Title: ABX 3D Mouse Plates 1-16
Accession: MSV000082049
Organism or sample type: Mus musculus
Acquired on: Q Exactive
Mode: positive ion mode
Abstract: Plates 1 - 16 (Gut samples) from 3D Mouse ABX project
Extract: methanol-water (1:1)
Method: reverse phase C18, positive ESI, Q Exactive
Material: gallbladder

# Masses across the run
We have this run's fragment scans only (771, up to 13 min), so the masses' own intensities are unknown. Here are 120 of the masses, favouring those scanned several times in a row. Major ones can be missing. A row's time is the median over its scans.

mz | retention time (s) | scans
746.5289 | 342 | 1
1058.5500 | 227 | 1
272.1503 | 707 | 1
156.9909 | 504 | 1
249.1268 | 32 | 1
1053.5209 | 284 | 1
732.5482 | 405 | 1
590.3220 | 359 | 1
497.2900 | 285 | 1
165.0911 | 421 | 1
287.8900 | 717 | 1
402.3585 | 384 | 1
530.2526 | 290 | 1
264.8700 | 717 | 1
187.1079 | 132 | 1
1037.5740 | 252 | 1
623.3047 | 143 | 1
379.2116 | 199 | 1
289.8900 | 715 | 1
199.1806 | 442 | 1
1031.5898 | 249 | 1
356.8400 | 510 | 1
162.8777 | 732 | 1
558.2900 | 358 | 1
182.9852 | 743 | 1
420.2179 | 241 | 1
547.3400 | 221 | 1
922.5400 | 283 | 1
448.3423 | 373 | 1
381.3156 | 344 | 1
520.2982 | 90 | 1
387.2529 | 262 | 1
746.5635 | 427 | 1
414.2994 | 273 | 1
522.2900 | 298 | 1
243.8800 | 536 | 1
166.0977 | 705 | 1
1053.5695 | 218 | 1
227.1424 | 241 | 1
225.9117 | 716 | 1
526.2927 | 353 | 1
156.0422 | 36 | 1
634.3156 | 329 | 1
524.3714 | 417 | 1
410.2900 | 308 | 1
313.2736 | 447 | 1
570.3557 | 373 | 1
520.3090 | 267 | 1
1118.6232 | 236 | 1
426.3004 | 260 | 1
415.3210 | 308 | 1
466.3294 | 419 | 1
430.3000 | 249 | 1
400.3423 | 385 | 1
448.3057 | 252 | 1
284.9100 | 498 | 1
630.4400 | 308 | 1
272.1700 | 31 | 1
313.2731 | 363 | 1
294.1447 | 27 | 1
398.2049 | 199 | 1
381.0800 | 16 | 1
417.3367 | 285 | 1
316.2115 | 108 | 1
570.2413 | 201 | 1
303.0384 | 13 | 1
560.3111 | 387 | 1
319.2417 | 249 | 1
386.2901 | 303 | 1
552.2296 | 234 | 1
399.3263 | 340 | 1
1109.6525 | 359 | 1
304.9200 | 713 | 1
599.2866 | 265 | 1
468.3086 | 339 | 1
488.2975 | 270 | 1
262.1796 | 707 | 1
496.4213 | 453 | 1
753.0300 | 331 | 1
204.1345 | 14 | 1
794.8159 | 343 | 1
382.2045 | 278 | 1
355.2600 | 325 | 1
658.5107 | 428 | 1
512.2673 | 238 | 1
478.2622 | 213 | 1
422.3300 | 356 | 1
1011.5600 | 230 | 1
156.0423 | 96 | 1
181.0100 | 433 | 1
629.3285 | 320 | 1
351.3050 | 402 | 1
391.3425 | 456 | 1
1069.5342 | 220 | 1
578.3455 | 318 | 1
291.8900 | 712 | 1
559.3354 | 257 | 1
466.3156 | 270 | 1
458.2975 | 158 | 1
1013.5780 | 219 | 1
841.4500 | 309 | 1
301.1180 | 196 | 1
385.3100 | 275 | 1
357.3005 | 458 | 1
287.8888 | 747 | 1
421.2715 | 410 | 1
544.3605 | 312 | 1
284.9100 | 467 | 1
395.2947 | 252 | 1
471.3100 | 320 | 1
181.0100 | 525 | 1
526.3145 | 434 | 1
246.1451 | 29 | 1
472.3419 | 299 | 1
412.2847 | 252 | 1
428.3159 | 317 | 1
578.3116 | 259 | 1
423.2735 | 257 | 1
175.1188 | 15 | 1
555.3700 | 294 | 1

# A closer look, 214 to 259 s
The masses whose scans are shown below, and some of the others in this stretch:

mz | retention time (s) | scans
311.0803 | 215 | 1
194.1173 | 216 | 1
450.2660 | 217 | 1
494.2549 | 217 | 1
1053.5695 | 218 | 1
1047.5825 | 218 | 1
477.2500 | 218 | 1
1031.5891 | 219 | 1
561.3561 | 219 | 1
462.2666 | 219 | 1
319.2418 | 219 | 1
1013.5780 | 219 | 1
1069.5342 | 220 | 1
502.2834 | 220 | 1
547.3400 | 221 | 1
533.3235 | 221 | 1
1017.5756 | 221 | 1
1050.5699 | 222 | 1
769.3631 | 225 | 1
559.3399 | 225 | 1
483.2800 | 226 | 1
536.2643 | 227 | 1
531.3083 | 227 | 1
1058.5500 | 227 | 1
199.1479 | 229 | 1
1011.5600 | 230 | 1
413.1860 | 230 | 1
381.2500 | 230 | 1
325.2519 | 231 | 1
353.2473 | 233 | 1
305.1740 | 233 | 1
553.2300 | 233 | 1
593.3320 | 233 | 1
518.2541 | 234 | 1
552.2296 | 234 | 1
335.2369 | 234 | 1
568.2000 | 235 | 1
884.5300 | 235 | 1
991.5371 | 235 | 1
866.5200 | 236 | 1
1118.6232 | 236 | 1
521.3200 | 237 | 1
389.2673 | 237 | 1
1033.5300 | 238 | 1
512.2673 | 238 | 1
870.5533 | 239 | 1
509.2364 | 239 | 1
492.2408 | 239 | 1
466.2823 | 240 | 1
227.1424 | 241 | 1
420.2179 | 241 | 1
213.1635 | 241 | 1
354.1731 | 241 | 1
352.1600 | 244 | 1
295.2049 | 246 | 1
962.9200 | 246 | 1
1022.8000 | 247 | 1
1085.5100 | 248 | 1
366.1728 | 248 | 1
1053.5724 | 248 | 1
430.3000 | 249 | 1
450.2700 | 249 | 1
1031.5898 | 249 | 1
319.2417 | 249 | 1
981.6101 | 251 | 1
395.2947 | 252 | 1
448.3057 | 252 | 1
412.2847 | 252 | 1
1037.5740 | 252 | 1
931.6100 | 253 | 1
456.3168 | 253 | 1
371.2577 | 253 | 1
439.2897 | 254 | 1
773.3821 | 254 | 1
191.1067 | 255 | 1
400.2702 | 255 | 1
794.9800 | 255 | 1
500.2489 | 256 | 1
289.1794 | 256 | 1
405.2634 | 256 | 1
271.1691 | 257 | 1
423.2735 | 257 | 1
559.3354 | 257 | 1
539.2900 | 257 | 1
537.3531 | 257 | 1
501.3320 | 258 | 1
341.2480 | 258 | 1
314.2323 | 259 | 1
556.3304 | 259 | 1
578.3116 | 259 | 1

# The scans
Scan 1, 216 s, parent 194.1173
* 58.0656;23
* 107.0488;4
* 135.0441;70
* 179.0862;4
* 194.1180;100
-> [M]+ of C11H16NO2; best candidate, uncertain: (4-carboxyphenyl)methyl-trimethylazanium, C[N+](C)(C)Cc1ccc(C(=O)O)cc1. (p = 0.58).
Peak formulas, by exact mass: 58.0656: C3H8N+; 107.0488: C7H7O+ (loss of C4H9NO); 135.0441: C8H7O2+ (loss of C3H9N); 194.1180: C11H16NO2+ (precursor)
Candidates for C11H16NO2 [M]+, with the chance of each: (4-carboxyphenyl)methyl-trimethylazanium, C[N+](C)(C)Cc1ccc(C(=O)O)cc1 (58%); (3-carboxyphenyl)methyl-trimethylazanium, C[N+](C)(C)Cc1cccc(C(=O)O)c1 (6%); other (36%)

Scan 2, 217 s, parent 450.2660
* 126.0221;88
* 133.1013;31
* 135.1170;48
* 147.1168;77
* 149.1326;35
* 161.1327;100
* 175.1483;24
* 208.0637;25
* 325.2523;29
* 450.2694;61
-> Tentatively CC(CC(=O)NCCS(=O)(=O)O)C1CCC2C3C(O)CC4CC(O)CCC4(C)C3CCC12C or a related isomer (C25H43NO6S, [M+H-2H2O]+). (p = 0.67).
Peak formulas, by exact mass: 126.0221: C2H8NO3S+; 133.1013: C10H13+; 135.1170: C10H15+; 147.1168: C11H15+; 149.1326: C11H17+; 161.1327: C12H17+; 175.1483: C13H19+; 208.0637: C7H14NO4S+; 325.2523: C23H33O+; 450.2694: C25H40NO4S+ (precursor)

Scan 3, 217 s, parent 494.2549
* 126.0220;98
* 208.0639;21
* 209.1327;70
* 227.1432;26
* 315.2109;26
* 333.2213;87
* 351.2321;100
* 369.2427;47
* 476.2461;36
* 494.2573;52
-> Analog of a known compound (CC(CCC(=O)NCCS(=O)(=O)O)C1CCC2C3C=CC4CC(=O)CCC4(C)C3CC(O)C12C); mass difference -2.0157, -H2. Formula C26H39NO6S, [M+H]+. The link is tentative.
Peak formulas, by exact mass: 126.0220: C2H8NO3S+; 208.0639: C7H14NO4S+; 209.1327: C16H17+; 227.1432: C16H19O+; 315.2109: C24H27+; 333.2213: C24H29O+; 351.2321: C24H31O2+; 476.2461: C26H38NO5S+ (loss of H2O); 494.2573: C26H40NO6S+ (precursor)

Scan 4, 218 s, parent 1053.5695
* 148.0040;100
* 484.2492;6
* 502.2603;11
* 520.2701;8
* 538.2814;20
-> Composition C52H90N2NaO14S2+; not identified further. (p = 1.00). Likely class: Steroids and steroid derivatives.
Candidates for C26H45NO7S [2M+Na]+, with the chance of each: taurohyocholic acid, CC(CCC(=O)NCCS(=O)(=O)O)C1CCC2C3C(O)C(O)C4CC(O)CCC4(C)C3CCC12C (13%); Taurocholic acid, CC(CCC(=O)NCCS(=O)(=O)O)C1CCC2C3C(O)CC4CC(O)CCC4(C)C3CC(O)C12C (7%); other (80%)

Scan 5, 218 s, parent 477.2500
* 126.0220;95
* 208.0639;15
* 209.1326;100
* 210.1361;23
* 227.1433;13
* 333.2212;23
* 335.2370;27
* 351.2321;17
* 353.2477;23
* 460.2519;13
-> Candidate ion formulas, none certain: C27H33N4O4+, score 0.13. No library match.

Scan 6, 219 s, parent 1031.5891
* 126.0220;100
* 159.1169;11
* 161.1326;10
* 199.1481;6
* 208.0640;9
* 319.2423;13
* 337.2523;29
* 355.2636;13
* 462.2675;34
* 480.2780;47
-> Composition C52H91N2O14S2+; not identified further. (p = 1.00).
Peak formulas, by exact mass: 126.0220: C2H8NO3S+; 159.1169: C12H15+; 161.1326: C12H17+; 199.1481: C15H19+; 208.0640: C7H14NO4S+; 355.2636: C24H35O2+; 462.2675: C26H40NO4S+; 480.2780: C26H42NO5S+

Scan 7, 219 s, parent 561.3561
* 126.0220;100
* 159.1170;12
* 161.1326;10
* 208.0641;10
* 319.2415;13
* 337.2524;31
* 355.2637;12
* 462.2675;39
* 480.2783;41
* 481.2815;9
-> Tentative composition C28H53N2O7S+. (p = 0.68).
Peak formulas, by exact mass: 126.0220: C2H8NO3S+; 159.1170: C12H15+; 161.1326: C12H17+; 208.0641: C7H14NO4S+; 319.2415: C16H35N2O2S+; 337.2524: C16H37N2O3S+; 462.2675: C26H40NO4S+; 480.2783: C26H42NO5S+
Candidates for C28H49NO7S [M+NH4]+, with the chance of each: CCC1C(O)C2C3CCC(C(C)CCC(=O)NCCS(=O)(=O)O)C3(C)CC(O)C2C2(C)CCC(O)CC12 (10%); COC1(OC)CCC2(C)C(CC(O)C3C2CCC2(C)C(C(C)CCC(=O)NCCS(=O)(=O)O)CCC32)C1 (in silico) (6%); other (84%)

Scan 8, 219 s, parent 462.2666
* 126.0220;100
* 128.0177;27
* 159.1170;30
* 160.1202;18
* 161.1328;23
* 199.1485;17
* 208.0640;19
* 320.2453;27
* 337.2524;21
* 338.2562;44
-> Tentative composition C26H40NO4S+. May be an in-source fragment. (p = 0.78).
Peak formulas, by exact mass: 126.0220: C2H8NO3S+; 159.1170: C12H15+; 161.1328: C12H17+; 199.1485: C15H19+; 208.0640: C7H14NO4S+; 337.2524: C24H33O+

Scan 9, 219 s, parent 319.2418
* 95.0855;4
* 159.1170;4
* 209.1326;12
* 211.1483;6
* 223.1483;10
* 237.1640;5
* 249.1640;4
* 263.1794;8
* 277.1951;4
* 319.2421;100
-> Tentative composition C24H31+. (p = 0.77).
Peak formulas, by exact mass: 95.0855: C7H11+; 159.1170: C12H15+; 209.1326: C16H17+; 211.1483: C16H19+; 223.1483: C17H19+ (loss of C7H12); 237.1640: C18H21+ (loss of C6H10); 249.1640: C19H21+ (loss of C5H10); 263.1794: C20H23+ (loss of C4H8); 277.1951: C21H25+ (loss of C3H6); 319.2421: C24H31+ (precursor)

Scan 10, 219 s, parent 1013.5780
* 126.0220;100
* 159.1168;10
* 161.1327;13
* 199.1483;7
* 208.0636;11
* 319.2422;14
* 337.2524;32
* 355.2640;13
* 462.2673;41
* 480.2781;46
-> Composition C52H89N2O13S2+; not identified further. This ion alone may not settle the call. (p = 0.98).
Peak formulas, by exact mass: 126.0220: C2H8NO3S+; 159.1168: C12H15+; 161.1327: C12H17+; 199.1483: C15H19+; 208.0636: C7H14NO4S+; 355.2640: C24H35O2+; 462.2673: C26H40NO4S+; 480.2781: C26H42NO5S+

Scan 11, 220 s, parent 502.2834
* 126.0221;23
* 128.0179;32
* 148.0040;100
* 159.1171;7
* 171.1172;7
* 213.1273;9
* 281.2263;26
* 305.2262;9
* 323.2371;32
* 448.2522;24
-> Mass differences fit 3 H2O to 448.2522. Small ions: 171.1172 C13H15+, 159.1171 C12H15+. No confident formula. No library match.

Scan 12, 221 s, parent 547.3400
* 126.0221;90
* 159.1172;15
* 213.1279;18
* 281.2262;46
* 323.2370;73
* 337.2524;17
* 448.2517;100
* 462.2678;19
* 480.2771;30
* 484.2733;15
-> Small ions: 159.1172 C12H15+. Candidate ion formulas, none certain: C27H51N2O7S+, score 0.19. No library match.

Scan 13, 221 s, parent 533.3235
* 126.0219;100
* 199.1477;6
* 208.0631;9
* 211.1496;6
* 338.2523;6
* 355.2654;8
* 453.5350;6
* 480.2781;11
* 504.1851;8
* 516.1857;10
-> Tentatively taurohyocholic acid, CC(CCC(=O)NCCS(=O)(=O)O)C1CCC2C3C(O)C(O)C4CC(O)CCC4(C)C3CCC12C or a related isomer (C26H45NO7S, [M+NH4]+). This scan alone may not settle the call. (p = 0.61).
Peak formulas, by exact mass: 126.0219: C2H8NO3S+; 199.1477: C15H19+; 338.2523: C20H36NOS+; 355.2654: C21H39O2S+; 480.2781: C26H42NO5S+ (loss of 2 H2O + NH3)
Candidates for C26H45NO7S [M+NH4]+, with the chance of each: taurohyocholic acid, CC(CCC(=O)NCCS(=O)(=O)O)C1CCC2C3C(O)C(O)C4CC(O)CCC4(C)C3CCC12C (12%); CC(CCC(=O)NCCS(=O)(=O)O)C1CCC2C3(O)CCC4CC(O)CCC4(C)C3CC(O)C12C (6%); other (82%)

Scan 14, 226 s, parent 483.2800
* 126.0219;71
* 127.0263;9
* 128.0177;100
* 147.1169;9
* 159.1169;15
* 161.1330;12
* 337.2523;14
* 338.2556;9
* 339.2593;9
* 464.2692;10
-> Small ions: 161.1330 C12H17+, 159.1169 C12H15+, 147.1169 C11H15+. No confident formula. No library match.

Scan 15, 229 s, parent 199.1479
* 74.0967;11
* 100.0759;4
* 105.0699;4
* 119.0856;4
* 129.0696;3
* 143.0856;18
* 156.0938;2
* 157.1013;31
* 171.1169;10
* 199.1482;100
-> Composition C15H19+; not identified further. (p = 1.00).
Peak formulas, by exact mass: 105.0699: C8H9+ (loss of C7H10); 119.0856: C9H11+ (loss of C6H8); 129.0696: C10H9+ (loss of C5H10); 143.0856: C11H11+ (loss of C4H8); 157.1013: C12H13+ (loss of C3H6); 171.1169: C13H15+ (loss of C2H4); 199.1482: C15H19+ (precursor)

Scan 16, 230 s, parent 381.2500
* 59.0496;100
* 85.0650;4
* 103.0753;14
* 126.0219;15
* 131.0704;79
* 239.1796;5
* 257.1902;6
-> Ion C18H37O8+, likely [M+H]+ of C18H36O8; structure open. (p = 0.95). Likely class: Organooxygen compounds.
Peak formulas, by exact mass: 59.0496: C3H7O+; 85.0650: C5H9O+; 103.0753: C5H11O2+; 131.0704: C6H11O3+
Candidates for C18H36O8 [M+H]+, with the chance of each: CC(O)COC(C)COC(C)COC(C)COC(C)COC(C)C(=O)O (in silico) (18%); CC(O)COC(C)COC(C)COC(C)C(=O)OC(C)COC(C)CO (5%); CC(O)COC(C)COC(C)COC(C)COC(C)COCCC(=O)O (3%); other (74%)

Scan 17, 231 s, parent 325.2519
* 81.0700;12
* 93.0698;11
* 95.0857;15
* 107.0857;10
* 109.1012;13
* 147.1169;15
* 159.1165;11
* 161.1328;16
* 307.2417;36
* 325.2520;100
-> Composition C23H33O+; not identified further. (p = 0.98).
Peak formulas, by exact mass: 81.0700: C6H9+; 93.0698: C7H9+; 95.0857: C7H11+; 107.0857: C8H11+; 109.1012: C8H13+; 147.1169: C11H15+; 159.1165: C12H15+; 161.1328: C12H17+; 307.2417: C23H31+ (loss of H2O); 325.2520: C23H33O+ (precursor)
Candidates, with the chance of each: CC12CCC(O)CC1=CCC1C2CCC2(C)C1CC1CCCC(=O)C12 as [M+H-H2O]+ (6%); CC12CCC(O)CC1CCC1C2CCC23CC4CC4C(=O)C2CCC13 as [M+H-H2O]+ (5%); CC12CCC3C(C(=O)CC4CC(O)CCC43C)C1CCC2CCCC=O as [M+H-2H2O]+ (3%); other (86%)

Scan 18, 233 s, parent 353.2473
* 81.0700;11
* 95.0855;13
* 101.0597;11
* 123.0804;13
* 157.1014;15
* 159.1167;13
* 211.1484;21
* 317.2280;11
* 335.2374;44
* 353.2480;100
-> Composition C24H33O2+; not identified further. (p = 0.99).
Peak formulas, by exact mass: 81.0700: C6H9+; 95.0855: C7H11+; 101.0597: C5H9O2+; 123.0804: C8H11O+; 157.1014: C12H13+; 159.1167: C12H15+; 211.1484: C16H19+; 317.2280: C24H29+ (loss of 2 H2O); 335.2374: C24H31O+ (loss of H2O); 353.2480: C24H33O2+ (precursor)

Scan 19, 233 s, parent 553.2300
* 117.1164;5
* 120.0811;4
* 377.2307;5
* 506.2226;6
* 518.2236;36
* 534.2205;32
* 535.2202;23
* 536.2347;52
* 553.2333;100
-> Mass differences fit H2O to 535.2202. Small ions: 120.0811 C8H10N+. No confident formula. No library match.

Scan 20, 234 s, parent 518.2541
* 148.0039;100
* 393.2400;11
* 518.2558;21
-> Ion C26H41NNaO6S+, likely [M+Na]+ of C26H41NO6S; structure open. (p = 0.95). Likely class: Steroids and steroid derivatives.
Peak formulas, by exact mass: 393.2400: C24H34NaO3+; 518.2558: C26H41NNaO6S+ (precursor)

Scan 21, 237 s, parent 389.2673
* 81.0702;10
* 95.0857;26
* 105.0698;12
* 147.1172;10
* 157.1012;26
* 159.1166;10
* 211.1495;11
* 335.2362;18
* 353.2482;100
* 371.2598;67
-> Composition C24H37O4+; not identified further. (p = 1.00).
Peak formulas, by exact mass: 81.0702: C6H9+; 95.0857: C7H11+; 105.0698: C8H9+; 147.1172: C11H15+; 157.1012: C12H13+; 159.1166: C12H15+; 335.2362: C24H31O+ (loss of 3 H2O); 353.2482: C24H33O2+ (loss of 2 H2O); 371.2598: C24H35O3+ (loss of H2O)

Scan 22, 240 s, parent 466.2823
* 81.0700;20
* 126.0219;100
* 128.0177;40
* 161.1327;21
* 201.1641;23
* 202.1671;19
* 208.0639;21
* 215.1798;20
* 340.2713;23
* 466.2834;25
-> Small ions: 161.1327 C12H17+, 81.0700 C6H9+. No confident formula. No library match.

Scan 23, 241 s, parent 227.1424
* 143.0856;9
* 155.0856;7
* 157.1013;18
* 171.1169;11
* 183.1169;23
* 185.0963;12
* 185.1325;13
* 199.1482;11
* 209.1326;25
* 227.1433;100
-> Composition C16H19O+; not identified further. (p = 1.00).
Peak formulas, by exact mass: 143.0856: C11H11+ (loss of C5H8O); 155.0856: C12H11+ (loss of C4H8O); 157.1013: C12H13+ (loss of C4H6O); 171.1169: C13H15+ (loss of C3H4O); 183.1169: C14H15+ (loss of C2H4O); 185.0963: C13H13O+ (loss of C3H6); 185.1325: C14H17+ (loss of C2H2O); 199.1482: C15H19+ (loss of CO); 209.1326: C16H17+ (loss of H2O); 227.1433: C16H19O+ (precursor)

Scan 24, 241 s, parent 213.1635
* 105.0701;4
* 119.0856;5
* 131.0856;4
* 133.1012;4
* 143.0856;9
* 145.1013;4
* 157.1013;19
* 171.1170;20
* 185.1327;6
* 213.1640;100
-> Composition C16H21+; not identified further. (p = 1.00).
Peak formulas, by exact mass: 105.0701: C8H9+; 119.0856: C9H11+ (loss of C7H10); 131.0856: C10H11+ (loss of C6H10); 133.1012: C10H13+ (loss of C6H8); 143.0856: C11H11+ (loss of C5H10); 145.1013: C11H13+ (loss of C5H8); 157.1013: C12H13+ (loss of C4H8); 171.1170: C13H15+ (loss of C3H6); 185.1327: C14H17+ (loss of C2H4); 213.1640: C16H21+ (precursor)

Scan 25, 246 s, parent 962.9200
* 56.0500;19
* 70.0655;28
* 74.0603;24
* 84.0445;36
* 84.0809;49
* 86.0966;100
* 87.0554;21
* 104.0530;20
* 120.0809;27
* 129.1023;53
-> Small ions: 129.1023 C6H13N2O+, 120.0809 C8H10N+, 87.0554 C3H7N2O+, 86.0966 C5H12N+, 84.0809 C5H10N+, 84.0445 C4H6NO+, 74.0603 C3H8NO+, 70.0655 C4H8N+, 56.0500 C3H6N+. No confident formula. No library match.

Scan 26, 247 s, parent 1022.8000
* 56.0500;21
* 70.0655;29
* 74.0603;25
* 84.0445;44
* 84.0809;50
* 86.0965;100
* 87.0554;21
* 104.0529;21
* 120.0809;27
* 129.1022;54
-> Small ions: 129.1022 C6H13N2O+, 120.0809 C8H10N+, 87.0554 C3H7N2O+, 86.0965 C5H12N+, 84.0809 C5H10N+, 84.0445 C4H6NO+, 74.0603 C3H8NO+, 70.0655 C4H8N+, 56.0500 C3H6N+. No confident formula. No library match.

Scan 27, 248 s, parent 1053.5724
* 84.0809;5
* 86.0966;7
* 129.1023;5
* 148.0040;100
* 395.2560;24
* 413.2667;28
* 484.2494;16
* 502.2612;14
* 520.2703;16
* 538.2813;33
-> Composition C52H90N2NaO14S2+; not identified further. (p = 1.00). Likely class: Steroids and steroid derivatives.
Peak formulas, by exact mass: 84.0809: C5H10N+; 86.0966: C5H12N+; 129.1023: C6H13N2O+

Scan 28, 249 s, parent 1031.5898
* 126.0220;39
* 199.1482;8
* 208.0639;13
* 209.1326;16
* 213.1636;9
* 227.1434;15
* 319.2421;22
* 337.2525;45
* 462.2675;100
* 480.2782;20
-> Composition C52H91N2O14S2+; not identified further. (p = 1.00).
Peak formulas, by exact mass: 126.0220: C2H8NO3S+; 199.1482: C15H19+; 208.0639: C7H14NO4S+; 213.1636: C16H21+; 227.1434: C16H19O+; 462.2675: C26H40NO4S+; 480.2782: C26H42NO5S+

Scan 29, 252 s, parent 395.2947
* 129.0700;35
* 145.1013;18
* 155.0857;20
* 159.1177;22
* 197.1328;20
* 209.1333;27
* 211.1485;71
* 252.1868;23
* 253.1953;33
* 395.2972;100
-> Composition C27H39O2+; not identified further. (p = 0.99). Likely class: Steroids and steroid derivatives.
Peak formulas, by exact mass: 129.0700: C10H9+; 145.1013: C11H13+; 155.0857: C12H11+; 159.1177: C12H15+; 197.1328: C15H17+; 209.1333: C16H17+; 211.1485: C16H19+; 252.1868: C19H24+•; 253.1953: C19H25+; 395.2972: C27H39O2+ (precursor)

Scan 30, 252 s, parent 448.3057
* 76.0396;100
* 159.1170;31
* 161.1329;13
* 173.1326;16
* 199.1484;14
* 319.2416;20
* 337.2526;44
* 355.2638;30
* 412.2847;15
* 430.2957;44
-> Ion C26H42NO5+, likely [M+H]+ of C26H41NO5; structure open. (p = 0.97). Likely class: Steroids and steroid derivatives.
Peak formulas, by exact mass: 76.0396: C2H6NO2+; 159.1170: C12H15+; 161.1329: C12H17+; 173.1326: C13H17+; 199.1484: C15H19+; 319.2416: C24H31+; 337.2526: C24H33O+; 355.2638: C24H35O2+ (loss of C2H7NO3); 412.2847: C26H38NO3+ (loss of 2 H2O); 430.2957: C26H40NO4+ (loss of H2O)
Candidates for C26H41NO5 [M+H]+, with the chance of each: 7-oxo-glycolithocholate, CC(CCC(=O)NCC(=O)O)C1CCC2C3C(=O)CC4CC(O)CCC4(C)C3CCC12C (18%); CC(CCC(=O)NCC(=O)O)C1CCC2C3CC(=O)C4CC(O)CCC4(C)C3CCC12C (in silico) (3%); other (79%)

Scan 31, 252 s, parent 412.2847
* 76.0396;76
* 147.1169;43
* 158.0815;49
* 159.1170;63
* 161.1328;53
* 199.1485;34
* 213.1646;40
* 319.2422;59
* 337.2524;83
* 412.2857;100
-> Comes out with scan 30, and the two masses fit one molecule, C26H41NO5, as [M+H]+ there and [M+H-2H2O]+ here. That would make the ion C26H38NO3+.
Peak formulas, by exact mass: 76.0396: C2H6NO2+; 147.1169: C11H15+; 158.0815: C7H12NO3+; 159.1170: C12H15+; 161.1328: C12H17+; 199.1485: C15H19+; 213.1646: C16H21+; 319.2422: C24H31+ (loss of C2H7NO3); 337.2524: C24H33O+ (loss of C2H5NO2); 412.2857: C26H38NO3+ (precursor)

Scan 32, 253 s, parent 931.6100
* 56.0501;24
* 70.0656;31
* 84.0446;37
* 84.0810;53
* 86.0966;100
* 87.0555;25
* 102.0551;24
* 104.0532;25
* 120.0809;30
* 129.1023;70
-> Small ions: 129.1023 C6H13N2O+, 120.0809 C8H10N+, 102.0551 C4H8NO2+, 87.0555 C3H7N2O+, 86.0966 C5H12N+, 84.0810 C5H10N+, 84.0446 C4H6NO+, 70.0656 C4H8N+, 56.0501 C3H6N+. No confident formula. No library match.

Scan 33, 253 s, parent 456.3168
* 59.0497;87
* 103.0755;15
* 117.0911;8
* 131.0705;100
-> Ion C21H46NO9+, likely [M+NH4]+ of C21H42O9; structure open. (p = 0.99).
Peak formulas, by exact mass: 59.0497: C3H7O+; 103.0755: C5H11O2+; 117.0911: C6H13O2+; 131.0705: C6H11O3+
Candidates for C21H42O9 [M+NH4]+, with the chance of each: CC(O)COC(C)COC(C)COC(C)COC(C)COC(C)COC(C)C(=O)O (in silico) (15%); CC(O)COC(C)COC(C)COC(C)COC(C)COC(C)COCCC(=O)O (5%); other (80%)

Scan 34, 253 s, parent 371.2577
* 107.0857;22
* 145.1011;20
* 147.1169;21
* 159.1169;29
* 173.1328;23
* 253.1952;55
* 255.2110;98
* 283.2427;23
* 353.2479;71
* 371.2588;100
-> Level 3: related to the [M+H-2H2O]+ ion of a known compound, CC(C(O)CC(=O)O)C1CCC2C3C(O)CC4CC(O)CCC4(C)C3CCC12C, with -H2 (-2.0157 Da). That gives C24H35O3+. The scaffold is a hypothesis.
Peak formulas, by exact mass: 107.0857: C8H11+; 145.1011: C11H13+; 147.1169: C11H15+; 159.1169: C12H15+; 173.1328: C13H17+; 253.1952: C19H25+; 255.2110: C19H27+; 283.2427: C21H31+ (loss of C3H4O3); 353.2479: C24H33O2+ (loss of H2O); 371.2588: C24H35O3+ (precursor)

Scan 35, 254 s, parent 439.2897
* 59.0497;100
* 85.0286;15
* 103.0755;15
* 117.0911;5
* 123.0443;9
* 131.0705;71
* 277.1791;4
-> Comes out with scan 33, and the two masses fit one molecule, C21H42O9, as [M+NH4]+ there and [M+H]+ here. So this ion is probably C21H43O9+.
Peak formulas, by exact mass: 59.0497: C3H7O+; 85.0286: C4H5O2+; 103.0755: C5H11O2+; 117.0911: C6H13O2+; 123.0443: C7H7O2+; 131.0705: C6H11O3+
Candidates for C21H42O9 [M+H]+, with the chance of each: CC(O)COC(C)COC(C)COC(C)COC(C)COC(C)COC(C)C(=O)O (in silico) (17%); CC(O)COC(C)COC(C)COC(C)COC(C)COC(C)COCCC(=O)O (8%); other (75%)

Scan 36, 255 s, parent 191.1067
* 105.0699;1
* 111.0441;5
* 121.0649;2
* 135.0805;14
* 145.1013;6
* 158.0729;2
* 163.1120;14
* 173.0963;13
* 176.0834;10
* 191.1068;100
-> Composition C12H15O2+; not identified further. (p = 1.00).
Peak formulas, by exact mass: 105.0699: C8H9+ (loss of C4H6O2); 111.0441: C6H7O2+ (loss of C6H8); 121.0649: C8H9O+ (loss of C4H6O); 135.0805: C9H11O+ (loss of C3H4O); 145.1013: C11H13+ (loss of CH2O2); 158.0729: C11H10O+•; 163.1120: C11H15O+ (loss of CO); 173.0963: C12H13O+ (loss of H2O); 176.0834: C11H12O2+•; 191.1068: C12H15O2+ (precursor)

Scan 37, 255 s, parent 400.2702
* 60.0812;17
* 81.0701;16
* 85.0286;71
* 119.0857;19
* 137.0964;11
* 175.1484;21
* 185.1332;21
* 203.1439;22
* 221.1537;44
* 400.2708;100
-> [M+H]+ of CAR 14:2;O2, C21H37NO6 (rule-based lipid annotation).
Peak formulas, by exact mass: 60.0812: C3H10N+; 81.0701: C6H9+; 85.0286: C4H5O2+; 119.0857: C9H11+; 137.0964: C9H13O+; 175.1484: C13H19+; 185.1332: C14H17+; 203.1439: C14H19O+; 221.1537: C14H21O2+; 400.2708: C21H38NO6+ (precursor)

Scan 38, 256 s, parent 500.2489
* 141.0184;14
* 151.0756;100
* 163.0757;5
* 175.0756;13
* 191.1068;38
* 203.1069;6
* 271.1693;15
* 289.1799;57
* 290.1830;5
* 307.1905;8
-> Ion C24H38NO10+, likely [M+NH4]+ of C24H34O10; structure open. (p = 0.99).
Peak formulas, by exact mass: 141.0184: C6H5O4+; 151.0756: C9H11O2+; 163.0757: C10H11O2+; 175.0756: C11H11O2+; 191.1068: C12H15O2+; 203.1069: C13H15O2+; 271.1693: C18H23O2+; 289.1799: C18H25O3+; 307.1905: C18H27O4+

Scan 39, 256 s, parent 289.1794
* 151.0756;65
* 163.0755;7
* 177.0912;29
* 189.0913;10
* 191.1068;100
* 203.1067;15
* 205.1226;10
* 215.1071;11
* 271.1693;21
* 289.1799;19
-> Composition C18H25O3+; not identified further. (p = 0.99).
Peak formulas, by exact mass: 151.0756: C9H11O2+; 163.0755: C10H11O2+; 177.0912: C11H13O2+; 189.0913: C12H13O2+; 191.1068: C12H15O2+ (loss of C6H10O); 203.1067: C13H15O2+ (loss of C5H10O); 205.1226: C13H17O2+ (loss of C5H8O); 215.1071: C14H15O2+ (loss of C4H10O); 271.1693: C18H23O2+ (loss of H2O); 289.1799: C18H25O3+ (precursor)

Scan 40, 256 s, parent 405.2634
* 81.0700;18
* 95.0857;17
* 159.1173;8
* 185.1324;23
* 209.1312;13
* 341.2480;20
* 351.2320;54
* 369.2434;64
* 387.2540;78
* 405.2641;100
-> Composition C24H37O5+; not identified further. (p = 1.00). Likely class: Steroids and steroid derivatives.
Peak formulas, by exact mass: 81.0700: C6H9+; 95.0857: C7H11+; 159.1173: C12H15+; 185.1324: C14H17+; 341.2480: C23H33O2+ (loss of CH2O2 + H2O); 351.2320: C24H31O2+ (loss of 3 H2O); 369.2434: C24H33O3+ (loss of 2 H2O); 387.2540: C24H35O4+ (loss of H2O); 405.2641: C24H37O5+ (precursor)

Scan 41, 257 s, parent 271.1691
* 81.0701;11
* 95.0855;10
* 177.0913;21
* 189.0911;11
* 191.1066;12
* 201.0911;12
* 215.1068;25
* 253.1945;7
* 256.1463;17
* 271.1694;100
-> Composition C18H23O2+; not identified further. (p = 0.98).
Peak formulas, by exact mass: 81.0701: C6H9+; 95.0855: C7H11+; 177.0913: C11H13O2+ (loss of C7H10); 189.0911: C12H13O2+ (loss of C6H10); 191.1066: C12H15O2+ (loss of C6H8); 201.0911: C13H13O2+ (loss of C5H10); 215.1068: C14H15O2+ (loss of C4H8); 256.1463: C17H20O2+•; 271.1694: C18H23O2+ (precursor)

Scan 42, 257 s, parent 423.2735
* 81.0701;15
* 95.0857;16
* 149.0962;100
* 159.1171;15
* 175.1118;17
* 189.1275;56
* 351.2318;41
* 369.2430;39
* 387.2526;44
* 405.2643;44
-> Composition C24H39O6+; not identified further. (p = 0.93).
Peak formulas, by exact mass: 81.0701: C6H9+; 95.0857: C7H11+; 149.0962: C10H13O+; 159.1171: C12H15+; 175.1118: C12H15O+; 189.1275: C13H17O+; 351.2318: C24H31O2+; 369.2430: C24H33O3+ (loss of 3 H2O); 387.2526: C24H35O4+ (loss of 2 H2O); 405.2643: C24H37O5+ (loss of H2O)

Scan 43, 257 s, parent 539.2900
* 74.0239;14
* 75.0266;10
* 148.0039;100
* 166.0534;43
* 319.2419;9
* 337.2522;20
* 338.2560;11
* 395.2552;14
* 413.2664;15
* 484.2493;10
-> Small ions: 74.0239 C2H4NO2+. No confident formula. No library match.

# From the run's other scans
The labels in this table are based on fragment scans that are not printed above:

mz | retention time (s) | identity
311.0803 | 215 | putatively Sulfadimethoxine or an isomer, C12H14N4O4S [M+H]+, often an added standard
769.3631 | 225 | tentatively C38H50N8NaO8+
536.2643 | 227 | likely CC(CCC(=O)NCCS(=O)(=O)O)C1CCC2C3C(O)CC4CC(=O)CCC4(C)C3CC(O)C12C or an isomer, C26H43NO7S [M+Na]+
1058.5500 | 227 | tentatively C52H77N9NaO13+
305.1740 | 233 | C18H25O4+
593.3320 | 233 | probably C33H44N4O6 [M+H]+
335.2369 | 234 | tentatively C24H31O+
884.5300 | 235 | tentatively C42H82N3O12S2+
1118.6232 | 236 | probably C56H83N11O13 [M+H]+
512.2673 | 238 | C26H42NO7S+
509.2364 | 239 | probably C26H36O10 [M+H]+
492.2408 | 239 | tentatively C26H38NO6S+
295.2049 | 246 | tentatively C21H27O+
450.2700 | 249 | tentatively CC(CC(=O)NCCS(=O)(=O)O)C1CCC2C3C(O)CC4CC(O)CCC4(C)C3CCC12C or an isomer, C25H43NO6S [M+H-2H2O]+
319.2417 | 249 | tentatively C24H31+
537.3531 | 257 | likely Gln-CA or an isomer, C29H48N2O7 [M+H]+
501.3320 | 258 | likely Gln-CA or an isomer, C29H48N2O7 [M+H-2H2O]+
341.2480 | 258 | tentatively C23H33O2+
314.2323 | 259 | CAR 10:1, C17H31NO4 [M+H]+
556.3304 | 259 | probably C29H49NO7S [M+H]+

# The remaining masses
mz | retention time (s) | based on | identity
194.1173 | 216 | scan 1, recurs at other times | tentatively (4-carboxyphenyl)methyl-trimethylazanium, C11H16NO2 [M]+, usually a lab contaminant (perhaps background, or a peak's tail)
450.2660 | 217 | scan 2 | tentatively CC(CC(=O)NCCS(=O)(=O)O)C1CCC2C3C(O)CC4CC(O)CCC4(C)C3CCC12C or an isomer, C25H43NO6S [M+H-2H2O]+
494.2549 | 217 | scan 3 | probably C26H39NO6S [M+H]+
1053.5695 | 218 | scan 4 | C52H90N2NaO14S2+
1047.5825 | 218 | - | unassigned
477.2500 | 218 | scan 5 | unassigned
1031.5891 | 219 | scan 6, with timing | probably [2M+H]+ of the molecule that gives 533.3235 (tentatively taurohyocholic acid or an isomer)
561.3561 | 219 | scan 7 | tentatively C28H53N2O7S+
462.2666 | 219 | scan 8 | tentatively C26H40NO4S+
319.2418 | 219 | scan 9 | tentatively C24H31+
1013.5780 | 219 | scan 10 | probably C52H89N2O13S2+
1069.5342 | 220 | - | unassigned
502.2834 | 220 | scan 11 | unassigned
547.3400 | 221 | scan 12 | unassigned
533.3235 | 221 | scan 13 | tentatively taurohyocholic acid or an isomer, C26H45NO7S [M+NH4]+
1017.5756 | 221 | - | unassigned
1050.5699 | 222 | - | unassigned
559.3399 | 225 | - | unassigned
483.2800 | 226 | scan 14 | unassigned
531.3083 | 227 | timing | probably [M+NH4]+ of the molecule that gives 536.2643 (C26H43NO7S)
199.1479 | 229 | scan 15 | C15H19+
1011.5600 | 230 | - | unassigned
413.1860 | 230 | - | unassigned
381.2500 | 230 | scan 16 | probably C18H36O8 [M+H]+
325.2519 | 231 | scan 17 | C23H33O+
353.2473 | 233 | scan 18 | C24H33O2+
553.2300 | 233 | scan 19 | unassigned
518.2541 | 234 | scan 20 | probably C26H41NO6S [M+Na]+
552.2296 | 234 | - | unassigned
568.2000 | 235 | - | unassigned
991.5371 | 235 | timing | probably [2M+H]+ of the molecule that gives 518.2541 (C26H41NO6S)
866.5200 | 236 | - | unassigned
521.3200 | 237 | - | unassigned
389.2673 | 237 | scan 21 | C24H37O4+
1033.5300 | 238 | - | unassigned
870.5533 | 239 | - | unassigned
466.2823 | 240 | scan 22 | unassigned
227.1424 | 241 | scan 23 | C16H19O+
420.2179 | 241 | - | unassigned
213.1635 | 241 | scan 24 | C16H21+
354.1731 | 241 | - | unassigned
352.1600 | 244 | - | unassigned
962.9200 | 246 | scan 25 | unassigned
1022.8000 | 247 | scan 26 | unassigned
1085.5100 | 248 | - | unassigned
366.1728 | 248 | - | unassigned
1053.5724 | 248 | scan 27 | C52H90N2NaO14S2+
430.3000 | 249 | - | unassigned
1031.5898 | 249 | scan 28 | C52H91N2O14S2+
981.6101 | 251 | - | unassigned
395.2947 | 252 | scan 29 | C27H39O2+
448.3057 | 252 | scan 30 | probably C26H41NO5 [M+H]+
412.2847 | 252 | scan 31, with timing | probably [M+H-2H2O]+ of the molecule that gives 448.3057 (C26H41NO5)
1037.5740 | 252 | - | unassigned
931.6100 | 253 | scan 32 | unassigned
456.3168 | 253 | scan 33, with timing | probably [M+NH4]+ of the molecule that gives 439.2897 (C21H42O9)
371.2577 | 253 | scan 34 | C24H35O3+
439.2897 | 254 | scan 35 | probably C21H42O9 [M+H]+
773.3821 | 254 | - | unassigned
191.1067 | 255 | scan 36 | C12H15O2+
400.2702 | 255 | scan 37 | CAR 14:2;O2, C21H37NO6 [M+H]+
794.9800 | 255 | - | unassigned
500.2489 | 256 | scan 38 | probably C24H34O10 [M+NH4]+
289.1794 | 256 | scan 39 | C18H25O3+
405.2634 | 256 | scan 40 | C24H37O5+
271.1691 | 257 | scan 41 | C18H23O2+
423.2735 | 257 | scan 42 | C24H39O6+
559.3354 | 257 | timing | probably [M+Na]+ of the molecule that gives 537.3531 (likely Gln-CA or an isomer)
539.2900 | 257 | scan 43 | unassigned
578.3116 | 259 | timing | probably [M+Na]+ of the molecule that gives 556.3304 (C29H49NO7S)

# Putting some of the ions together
- At 221 s, 2 masses probably come from one molecule, tentatively taurohyocholic acid or an isomer (C26H45NO7S): 533.3235 [M+NH4]+ and 1031.5891 [2M+H]+.
- At 227 s, 2 masses probably come from one molecule, likely CC(CCC(=O)NCCS(=O)(=O)O)C1CCC2C3C(O)CC4CC(=O)CCC4(C)C3CC(O)C12C or an isomer (C26H43NO7S): 536.2643 [M+Na]+ and 531.3083 [M+NH4]+.
- At 234 s, 2 masses probably come from one molecule, C26H41NO6S: 518.2541 [M+Na]+ and 991.5371 [2M+H]+.
- At 252 s, 2 masses probably come from one molecule, C26H41NO5: 448.3057 [M+H]+ and 412.2847 [M+H-2H2O]+.
- At 254 s, 2 masses probably come from one molecule, C21H42O9: 439.2897 [M+H]+ and 456.3168 [M+NH4]+.
- At 257 s, 2 masses probably come from one molecule, likely Gln-CA or an isomer (C29H48N2O7): 537.3531 [M+H]+ and 559.3354 [M+Na]+.
- At 259 s, 2 masses probably come from one molecule, C29H49NO7S: 556.3304 [M+H]+ and 578.3116 [M+Na]+.